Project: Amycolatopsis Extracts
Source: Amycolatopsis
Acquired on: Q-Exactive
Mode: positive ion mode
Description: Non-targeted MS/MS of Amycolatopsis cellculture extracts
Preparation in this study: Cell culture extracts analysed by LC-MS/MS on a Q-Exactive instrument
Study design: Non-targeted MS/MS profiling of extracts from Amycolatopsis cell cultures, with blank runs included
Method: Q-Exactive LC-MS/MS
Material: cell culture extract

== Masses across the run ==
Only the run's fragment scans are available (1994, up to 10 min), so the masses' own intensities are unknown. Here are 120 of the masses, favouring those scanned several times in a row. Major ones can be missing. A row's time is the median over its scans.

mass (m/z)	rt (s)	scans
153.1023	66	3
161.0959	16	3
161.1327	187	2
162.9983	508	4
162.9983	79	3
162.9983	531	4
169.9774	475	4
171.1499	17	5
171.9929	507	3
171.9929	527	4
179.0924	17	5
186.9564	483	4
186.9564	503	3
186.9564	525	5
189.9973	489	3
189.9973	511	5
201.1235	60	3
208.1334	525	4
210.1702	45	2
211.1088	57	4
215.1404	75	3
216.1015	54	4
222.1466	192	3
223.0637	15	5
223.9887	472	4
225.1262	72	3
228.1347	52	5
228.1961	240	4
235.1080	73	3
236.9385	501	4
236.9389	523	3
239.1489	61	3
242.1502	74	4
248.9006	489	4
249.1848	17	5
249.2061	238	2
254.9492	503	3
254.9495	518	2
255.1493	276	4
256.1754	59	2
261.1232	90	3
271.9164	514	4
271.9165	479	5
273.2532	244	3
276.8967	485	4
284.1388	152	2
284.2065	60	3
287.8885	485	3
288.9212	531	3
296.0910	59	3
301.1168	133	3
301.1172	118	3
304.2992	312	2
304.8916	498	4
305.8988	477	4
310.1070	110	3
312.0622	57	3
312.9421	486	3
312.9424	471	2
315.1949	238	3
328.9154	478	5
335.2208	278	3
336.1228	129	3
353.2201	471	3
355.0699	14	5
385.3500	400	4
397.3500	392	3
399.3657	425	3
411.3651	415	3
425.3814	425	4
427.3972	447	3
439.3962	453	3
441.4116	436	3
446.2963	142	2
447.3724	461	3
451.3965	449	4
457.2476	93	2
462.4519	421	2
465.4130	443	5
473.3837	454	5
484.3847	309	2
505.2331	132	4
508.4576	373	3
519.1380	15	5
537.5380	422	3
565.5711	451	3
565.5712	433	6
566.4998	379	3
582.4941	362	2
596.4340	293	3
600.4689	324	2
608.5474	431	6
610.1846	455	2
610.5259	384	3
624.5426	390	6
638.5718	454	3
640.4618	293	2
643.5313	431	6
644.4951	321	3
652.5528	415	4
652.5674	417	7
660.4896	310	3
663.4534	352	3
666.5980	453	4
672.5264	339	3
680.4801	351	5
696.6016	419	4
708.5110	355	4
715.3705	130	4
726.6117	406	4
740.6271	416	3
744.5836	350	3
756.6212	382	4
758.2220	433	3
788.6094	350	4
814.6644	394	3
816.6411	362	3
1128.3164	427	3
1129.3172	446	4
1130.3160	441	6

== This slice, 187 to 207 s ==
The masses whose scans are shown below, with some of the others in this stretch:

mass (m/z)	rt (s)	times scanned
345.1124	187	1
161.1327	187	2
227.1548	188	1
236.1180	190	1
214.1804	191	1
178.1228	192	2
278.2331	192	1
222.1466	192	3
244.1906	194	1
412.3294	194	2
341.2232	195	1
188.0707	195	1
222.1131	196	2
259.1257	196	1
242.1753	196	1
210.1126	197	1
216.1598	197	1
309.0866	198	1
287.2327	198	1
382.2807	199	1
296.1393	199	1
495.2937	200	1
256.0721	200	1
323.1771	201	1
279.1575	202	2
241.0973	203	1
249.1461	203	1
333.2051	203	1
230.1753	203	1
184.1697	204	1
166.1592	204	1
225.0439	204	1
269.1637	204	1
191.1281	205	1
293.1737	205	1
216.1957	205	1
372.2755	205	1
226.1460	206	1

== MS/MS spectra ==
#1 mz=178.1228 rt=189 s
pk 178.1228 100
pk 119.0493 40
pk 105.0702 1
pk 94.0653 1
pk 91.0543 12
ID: Composition C11H16NO+; not identified further. Estimated probability 1.00.
Peak formulas, by exact mass: 91.0543 C7H7+ (C4H9NO lost); 119.0493 C8H7O+ (C3H9N lost); 178.1228 precursor

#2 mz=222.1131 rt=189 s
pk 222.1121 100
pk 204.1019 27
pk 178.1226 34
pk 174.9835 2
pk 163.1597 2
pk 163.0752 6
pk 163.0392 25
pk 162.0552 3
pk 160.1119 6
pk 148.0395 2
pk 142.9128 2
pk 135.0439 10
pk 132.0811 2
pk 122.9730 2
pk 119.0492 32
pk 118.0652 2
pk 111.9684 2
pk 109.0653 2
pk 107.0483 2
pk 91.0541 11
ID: Composition C12H16NO3+; not identified further. Estimated probability 1.00.
Peak formulas, by exact mass: 91.0541 C7H7+; 107.0483 C7H7O+; 109.0653 C7H9O+; 118.0652 C8H8N+; 119.0492 C8H7O+; 132.0811 C9H10N+ (C3H6O3 lost); 135.0439 C8H7O2+ (C4H9NO lost); 148.0395 C8H6NO2+ (C4H10O lost); 160.1119 C11H14N+ (CH2O3 lost); 162.0552 C9H8NO2+ (C3H8O lost); 163.0392 C9H7O3+ (C3H9N lost); 163.0752 C10H11O2+ (C2H5NO lost); 178.1226 C11H16NO+ (CO2 lost); 204.1019 C12H14NO2+ (H2O lost); 222.1121 precursor

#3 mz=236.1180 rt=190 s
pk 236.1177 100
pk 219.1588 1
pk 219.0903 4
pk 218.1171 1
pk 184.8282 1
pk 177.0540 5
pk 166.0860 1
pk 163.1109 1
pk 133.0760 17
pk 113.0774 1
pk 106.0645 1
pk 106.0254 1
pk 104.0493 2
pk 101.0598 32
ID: Fragments with one fitting formula: 104.0493 C7H6N+.

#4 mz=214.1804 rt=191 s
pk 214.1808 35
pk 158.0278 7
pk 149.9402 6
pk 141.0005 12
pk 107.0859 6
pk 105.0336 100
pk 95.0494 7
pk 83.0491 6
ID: Best ion formula, uncertain: C12H24NO2+.

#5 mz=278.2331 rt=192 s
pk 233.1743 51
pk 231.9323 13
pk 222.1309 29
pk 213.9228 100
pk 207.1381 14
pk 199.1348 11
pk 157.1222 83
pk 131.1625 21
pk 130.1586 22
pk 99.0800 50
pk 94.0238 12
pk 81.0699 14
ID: Precursor loses C2H7N to 233.1743. Fragments with one fitting formula: 130.1586 C8H20N+.

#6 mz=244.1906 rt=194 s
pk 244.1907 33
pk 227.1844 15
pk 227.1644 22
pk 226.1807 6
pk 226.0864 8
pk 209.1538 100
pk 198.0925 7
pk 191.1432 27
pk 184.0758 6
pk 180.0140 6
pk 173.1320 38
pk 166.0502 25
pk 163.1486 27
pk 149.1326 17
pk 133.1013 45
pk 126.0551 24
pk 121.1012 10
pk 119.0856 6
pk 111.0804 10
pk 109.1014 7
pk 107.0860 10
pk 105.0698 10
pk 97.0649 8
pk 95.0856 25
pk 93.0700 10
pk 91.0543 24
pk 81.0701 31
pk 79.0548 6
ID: Composition C13H26NO3+; not identified further. Estimated probability 1.00.
Peak formulas, by exact mass: 79.0548 C6H7+; 81.0701 C6H9+; 91.0543 C7H7+; 93.0700 C7H9+; 95.0856 C7H11+; 97.0649 C6H9O+; 105.0698 C8H9+; 107.0860 C8H11+; 109.1014 C8H13+; 111.0804 C7H11O+; 119.0856 C9H11+; 121.1012 C9H13+; 133.1013 C10H13+; 149.1326 C11H17+; 163.1486 C12H19+; 173.1320 C13H17+; 191.1432 C13H19O+ (2 H2O + NH3 lost); 209.1538 C13H21O2+ (H2O + NH3 lost); 226.1807 C13H24NO2+ (H2O lost); 227.1644 C13H23O3+ (NH3 lost); 244.1907 precursor

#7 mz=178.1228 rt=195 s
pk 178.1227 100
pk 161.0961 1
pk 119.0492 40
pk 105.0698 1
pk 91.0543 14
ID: Composition C11H16NO+; not identified further. Estimated probability 1.00.
Peak formulas, by exact mass: 91.0543 C7H7+ (C4H9NO lost); 119.0492 C8H7O+ (C3H9N lost); 178.1227 precursor

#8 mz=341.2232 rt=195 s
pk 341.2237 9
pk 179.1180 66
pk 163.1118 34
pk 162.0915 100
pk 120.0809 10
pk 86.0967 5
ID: Likely formula C21H28N2O2 ([M+H]+, ion C21H29N2O2+). Estimated probability 0.98.
Peak formulas, by exact mass: 86.0967 C5H12N+; 120.0809 C8H10N+; 162.0915 C10H12NO+; 163.1118 C11H15O+; 179.1180 C10H15N2O+; 341.2237 precursor

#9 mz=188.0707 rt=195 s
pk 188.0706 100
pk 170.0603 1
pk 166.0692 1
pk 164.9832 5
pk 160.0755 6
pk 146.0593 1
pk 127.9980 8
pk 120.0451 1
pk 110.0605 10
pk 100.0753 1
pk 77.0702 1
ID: Composition C11H10NO2+; not identified further.

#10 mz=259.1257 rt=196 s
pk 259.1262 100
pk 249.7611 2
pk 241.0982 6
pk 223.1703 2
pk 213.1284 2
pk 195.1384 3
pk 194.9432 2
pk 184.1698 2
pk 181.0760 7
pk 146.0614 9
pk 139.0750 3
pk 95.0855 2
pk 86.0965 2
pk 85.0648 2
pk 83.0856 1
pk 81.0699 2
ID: Fragments with one fitting formula: 95.0855 C7H11+, 86.0965 C5H12N+, 81.0699 C6H9+.

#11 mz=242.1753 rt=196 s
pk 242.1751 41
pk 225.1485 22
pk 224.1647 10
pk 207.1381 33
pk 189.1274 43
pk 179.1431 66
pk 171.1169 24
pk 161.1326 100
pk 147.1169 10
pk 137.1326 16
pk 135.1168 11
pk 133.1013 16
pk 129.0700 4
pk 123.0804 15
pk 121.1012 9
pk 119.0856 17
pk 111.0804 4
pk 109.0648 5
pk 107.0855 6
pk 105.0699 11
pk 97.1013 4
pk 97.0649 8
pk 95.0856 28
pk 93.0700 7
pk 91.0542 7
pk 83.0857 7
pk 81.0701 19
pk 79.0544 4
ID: Composition C13H24NO3+; not identified further. Estimated probability 0.99.
Peak formulas, by exact mass: 81.0701 C6H9+; 83.0857 C6H11+; 91.0542 C7H7+; 93.0700 C7H9+; 95.0856 C7H11+; 97.0649 C6H9O+; 105.0699 C8H9+; 107.0855 C8H11+; 109.0648 C7H9O+; 111.0804 C7H11O+; 119.0856 C9H11+; 121.1012 C9H13+; 123.0804 C8H11O+; 129.0700 C10H9+; 133.1013 C10H13+; 135.1168 C10H15+; 137.1326 C10H17+; 147.1169 C11H15+; 161.1326 C12H17+; 171.1169 C13H15+; 179.1431 C12H19O+ (CH5NO2 lost); 189.1274 C13H17O+ (2 H2O + NH3 lost); 207.1381 C13H19O2+ (H2O + NH3 lost); 224.1647 C13H22NO2+ (H2O lost); 225.1485 C13H21O3+ (NH3 lost); 242.1751 precursor

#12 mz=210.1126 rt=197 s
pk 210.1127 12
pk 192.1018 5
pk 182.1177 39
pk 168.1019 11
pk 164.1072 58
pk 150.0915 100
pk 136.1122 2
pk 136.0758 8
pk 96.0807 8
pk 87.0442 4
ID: Composition C11H16NO3+; not identified further. Estimated probability 1.00.
Peak formulas, by exact mass: 87.0442 C4H7O2+; 96.0807 C6H10N+; 136.0758 C8H10NO+ (C3H6O2 lost); 150.0915 C9H12NO+ (C2H4O2 lost); 164.1072 C10H14NO+ (CH2O2 lost); 168.1019 C9H14NO2+ (C2H2O lost); 182.1177 C10H16NO2+ (CO lost); 192.1018 C11H14NO2+ (H2O lost); 210.1127 precursor

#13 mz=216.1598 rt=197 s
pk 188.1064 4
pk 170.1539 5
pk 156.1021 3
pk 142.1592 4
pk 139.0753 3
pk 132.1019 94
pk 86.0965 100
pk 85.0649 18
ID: Likely formula C11H21NO3 ([M+H]+, ion C11H22NO3+). Estimated probability 1.00. Likely class: Carboxylic acids and derivatives.
Peak formulas, by exact mass: 85.0649 C5H9O+; 86.0965 C5H12N+; 132.1019 C6H14NO2+ (C5H8O lost); 142.1592 C9H20N+ (C2H2O3 lost); 170.1539 C10H20NO+ (CH2O2 lost)
Chance of each structure for C11H21NO3 [M+H]+: 4-methyl-2-(3-methylbutanoylamino)pentanoic acid, CC(C)CC(=O)NC(CC(C)C)C(=O)O (in silico): 0.05; 4-methyl-2-(2-methylbutanoylamino)pentanoic acid, CCC(C)C(=O)NC(CC(C)C)C(=O)O: 0.05; not listed: 0.90

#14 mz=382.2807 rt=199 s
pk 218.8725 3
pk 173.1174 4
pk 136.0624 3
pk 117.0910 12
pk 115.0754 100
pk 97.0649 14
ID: Likely formula C18H36O7 ([M+NH4]+, ion C18H40NO7+). Estimated probability 0.98. Likely class: Organooxygen compounds.
Peak formulas, by exact mass: 97.0649 C6H9O+; 115.0754 C6H11O2+; 117.0910 C6H13O2+
Chance of each structure for C18H36O7 [M+NH4]+: CC(O)COC(C)COC(C)COC(C)COC(C)COCC1CO1 (in silico): 0.07; CC(O)COC(C)COCC(C)OCC(C)OCC1COC(C)(C)O1: 0.04; CC(=O)COCC(C)OCC(C)OCC(C)OCC(C)OCC(C)O (in silico): 0.03; not listed: 0.86

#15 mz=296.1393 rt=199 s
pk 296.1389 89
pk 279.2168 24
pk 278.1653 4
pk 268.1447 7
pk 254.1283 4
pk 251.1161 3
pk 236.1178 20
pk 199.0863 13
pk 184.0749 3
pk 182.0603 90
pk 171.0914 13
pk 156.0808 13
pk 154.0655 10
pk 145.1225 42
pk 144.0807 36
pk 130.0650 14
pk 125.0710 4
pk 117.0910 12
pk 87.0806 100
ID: Formula candidates: C17H18N3O2+ 0.65. Top candidate: [M+H]+ of C17H17N3O2. If C17H18N3O2+: peaks explained: 268.1447 C16H18N3O+, 236.1178 C15H14N3+, 199.0863 C12H11N2O+, 182.0603 C12H8NO+, 171.0914 C11H11N2+, 156.0808 C11H10N+, 154.0655 C11H8N+, 144.0807 C10H10N+, 130.0650 C9H8N+, 125.0710 C6H9N2O+, 87.0806 C5H11O+. Precursor loses C2H4O2 to 236.1178.

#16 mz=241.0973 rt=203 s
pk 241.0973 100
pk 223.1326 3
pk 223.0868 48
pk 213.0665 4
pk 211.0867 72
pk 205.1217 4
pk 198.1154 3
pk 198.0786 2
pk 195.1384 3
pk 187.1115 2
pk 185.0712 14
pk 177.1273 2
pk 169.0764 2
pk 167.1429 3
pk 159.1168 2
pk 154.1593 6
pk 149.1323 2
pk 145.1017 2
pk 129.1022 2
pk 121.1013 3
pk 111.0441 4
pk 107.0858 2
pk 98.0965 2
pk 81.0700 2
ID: Likely formula C14H12N2O2 ([M+H]+, ion C14H13N2O2+). Estimated probability 0.97.
Peak formulas, by exact mass: 111.0441 C6H7O2+; 185.0712 C11H9N2O+ (C3H4O lost); 211.0867 C13H11N2O+ (CH2O lost); 213.0665 C12H9N2O2+ (C2H4 lost); 223.0868 C14H11N2O+ (H2O lost); 241.0973 precursor
Chance of each structure for C14H12N2O2 [M+H]+: 3-hydroxy-1-(9H-pyrido[3,4-b]indol-1-yl)propan-1-one, O=C(CCO)c1nccc2c1[nH]c1ccccc12 (in silico): 0.21; not listed: 0.79

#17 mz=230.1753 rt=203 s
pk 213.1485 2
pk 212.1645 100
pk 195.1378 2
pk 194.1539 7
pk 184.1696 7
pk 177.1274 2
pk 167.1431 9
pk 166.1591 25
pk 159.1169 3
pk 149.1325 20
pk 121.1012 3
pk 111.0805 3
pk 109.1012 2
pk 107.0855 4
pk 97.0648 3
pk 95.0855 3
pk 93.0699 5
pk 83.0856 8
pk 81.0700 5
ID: Likely formula C12H23NO3 ([M+H]+, ion C12H24NO3+). Estimated probability 0.98. Likely class: Fatty Acyls.
Peak formulas, by exact mass: 81.0700 C6H9+; 83.0856 C6H11+; 93.0699 C7H9+; 107.0855 C8H11+; 149.1325 C11H17+; 166.1591 C11H20N+ (CH2O2 + H2O lost); 167.1431 C11H19O+ (CH5NO2 lost); 184.1696 C11H22NO+ (CH2O2 lost); 194.1539 C12H20NO+ (2 H2O lost); 212.1645 C12H22NO2+ (H2O lost)
Chance of each structure for C12H23NO3 [M+H]+: 12-amino-12-oxododecanoic acid, NC(=O)CCCCCCCCCCC(=O)O (in silico): 0.21; not listed: 0.79

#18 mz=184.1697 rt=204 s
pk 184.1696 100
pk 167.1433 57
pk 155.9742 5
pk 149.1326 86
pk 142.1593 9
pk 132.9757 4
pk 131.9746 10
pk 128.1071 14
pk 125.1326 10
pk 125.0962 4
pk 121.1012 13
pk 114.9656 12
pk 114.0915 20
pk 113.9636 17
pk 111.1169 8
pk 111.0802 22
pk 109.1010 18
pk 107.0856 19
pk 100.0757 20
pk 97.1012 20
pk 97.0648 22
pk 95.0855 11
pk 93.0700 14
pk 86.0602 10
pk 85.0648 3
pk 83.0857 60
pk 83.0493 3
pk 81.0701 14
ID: Composition C11H22NO+; not identified further. Estimated probability 1.00.
Peak formulas, by exact mass: 81.0701 C6H9+; 83.0493 C5H7O+; 83.0857 C6H11+; 86.0602 C4H8NO+ (C7H14 lost); 93.0700 C7H9+; 95.0855 C7H11+ (C4H11NO lost); 97.0648 C6H9O+ (C5H13N lost); 97.1012 C7H13+ (C4H9NO lost); 100.0757 C5H10NO+ (C6H12 lost); 107.0856 C8H11+; 109.1010 C8H13+ (C3H9NO lost); 111.0802 C7H11O+ (C4H11N lost); 111.1169 C8H15+ (C3H7NO lost); 114.0915 C6H12NO+ (C5H10 lost); 121.1012 C9H13+; 125.0962 C8H13O+ (C3H9N lost); 125.1326 C9H17+ (C2H5NO lost); 128.1071 C7H14NO+ (C4H8 lost); 142.1593 C9H20N+ (C2H2O lost); 149.1326 C11H17+ (H2O + NH3 lost); 167.1433 C11H19O+ (NH3 lost); 184.1696 precursor
Chance of each structure for C11H23NO2 [M+H-H2O]+: 3-hydroxyundecanamide, CCCCCCCCC(O)CC(N)=O: 0.05; not listed: 0.95

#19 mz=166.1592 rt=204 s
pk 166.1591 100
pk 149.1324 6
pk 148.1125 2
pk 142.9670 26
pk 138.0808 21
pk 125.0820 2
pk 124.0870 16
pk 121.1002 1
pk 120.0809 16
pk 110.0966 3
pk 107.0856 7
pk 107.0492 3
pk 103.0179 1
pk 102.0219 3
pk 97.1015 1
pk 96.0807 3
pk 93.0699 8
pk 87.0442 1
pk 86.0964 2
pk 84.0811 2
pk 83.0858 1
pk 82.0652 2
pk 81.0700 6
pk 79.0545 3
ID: Best ion formula, uncertain: C11H20N+. May be an in-source fragment.

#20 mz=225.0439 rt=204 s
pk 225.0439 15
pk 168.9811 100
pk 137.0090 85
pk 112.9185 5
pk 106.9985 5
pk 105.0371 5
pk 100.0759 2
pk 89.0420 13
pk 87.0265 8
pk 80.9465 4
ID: Best ion formula, uncertain: C8H17OS3+. Estimated probability 0.68.
Peak formulas, by exact mass: 80.9465 HOS2+; 87.0265 C4H7S+; 89.0420 C4H9S+; 105.0371 C4H9OS+; 106.9985 C3H7S2+; 137.0090 C4H9OS2+ (C4H8S lost); 168.9811 C4H9OS3+ (C4H8 lost); 225.0439 precursor
Chance of each structure for C8H16OS3 [M+H]+: CC1(C)CS(=O)CC(C)(C)SS1 (in silico): 0.08; Foetisulfide A, CCC(C)SSCC=C[S+](C)[O-]: 0.05; CC1(C)CS(=O)C(C)(C)CSS1 (in silico): 0.04; CC1(C)CSSCC(C)(C)S1=O (in silico): 0.03; not listed: 0.80

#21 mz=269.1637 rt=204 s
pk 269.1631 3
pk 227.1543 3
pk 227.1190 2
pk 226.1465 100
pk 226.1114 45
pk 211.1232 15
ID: Best ion formula, uncertain: C17H21N2O+. Estimated probability 0.59.
Peak formulas, by exact mass: 211.1232 C14H15N2+ (C3H6O lost); 226.1114 C14H14N2O+•; 226.1465 C15H18N2+•; 269.1631 precursor
Chance of each structure for C17H20N2O [M+H]+: 1-[4-[4-(2-methylpropyl)phenyl]pyrimidin-2-yl]propan-2-one, CC(=O)Cc1nccc(-c2ccc(CC(C)C)cc2)n1: 0.14; not listed: 0.86

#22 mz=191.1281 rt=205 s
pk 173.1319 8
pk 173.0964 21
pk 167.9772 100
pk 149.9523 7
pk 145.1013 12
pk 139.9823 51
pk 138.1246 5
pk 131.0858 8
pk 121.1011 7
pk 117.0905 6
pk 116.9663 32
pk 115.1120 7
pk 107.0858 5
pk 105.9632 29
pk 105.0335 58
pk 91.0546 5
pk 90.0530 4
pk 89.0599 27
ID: Fragments with one fitting formula: 115.1120 C7H15O+, 89.0599 C4H9O2+.

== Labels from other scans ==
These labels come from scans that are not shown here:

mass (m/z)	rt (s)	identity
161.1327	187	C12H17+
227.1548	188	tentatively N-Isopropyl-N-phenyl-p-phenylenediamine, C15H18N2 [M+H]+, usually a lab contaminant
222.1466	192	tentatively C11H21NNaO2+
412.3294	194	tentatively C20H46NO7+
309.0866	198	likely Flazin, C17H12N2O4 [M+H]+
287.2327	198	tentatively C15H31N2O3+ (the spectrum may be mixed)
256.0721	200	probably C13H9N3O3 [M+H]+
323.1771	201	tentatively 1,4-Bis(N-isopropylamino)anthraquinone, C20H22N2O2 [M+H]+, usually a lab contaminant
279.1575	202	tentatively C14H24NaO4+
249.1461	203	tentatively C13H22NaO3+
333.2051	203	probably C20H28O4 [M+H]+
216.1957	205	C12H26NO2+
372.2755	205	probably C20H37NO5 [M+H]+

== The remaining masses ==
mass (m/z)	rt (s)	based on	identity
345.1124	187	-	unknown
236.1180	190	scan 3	unknown
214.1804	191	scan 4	tentatively C12H24NO2+
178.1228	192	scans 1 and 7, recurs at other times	C11H16NO+ (perhaps background, or a peak's tail)
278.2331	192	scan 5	unknown
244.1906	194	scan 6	C13H26NO3+
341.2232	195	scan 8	probably C21H28N2O2 [M+H]+
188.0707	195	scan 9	probably C11H10NO2+
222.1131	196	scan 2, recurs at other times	C12H16NO3+ (perhaps background, or a peak's tail)
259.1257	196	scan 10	unknown
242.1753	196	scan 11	C13H24NO3+
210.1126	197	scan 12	C11H16NO3+
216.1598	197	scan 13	probably C11H21NO3 [M+H]+
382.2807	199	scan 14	probably C18H36O7 [M+NH4]+
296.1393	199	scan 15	unknown
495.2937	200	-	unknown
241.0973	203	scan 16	probably C14H12N2O2 [M+H]+
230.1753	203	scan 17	probably C12H23NO3 [M+H]+
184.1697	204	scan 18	C11H22NO+
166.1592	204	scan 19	tentatively C11H20N+
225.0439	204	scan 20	tentatively C8H17OS3+
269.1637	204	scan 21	tentatively C17H21N2O+
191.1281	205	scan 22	unknown
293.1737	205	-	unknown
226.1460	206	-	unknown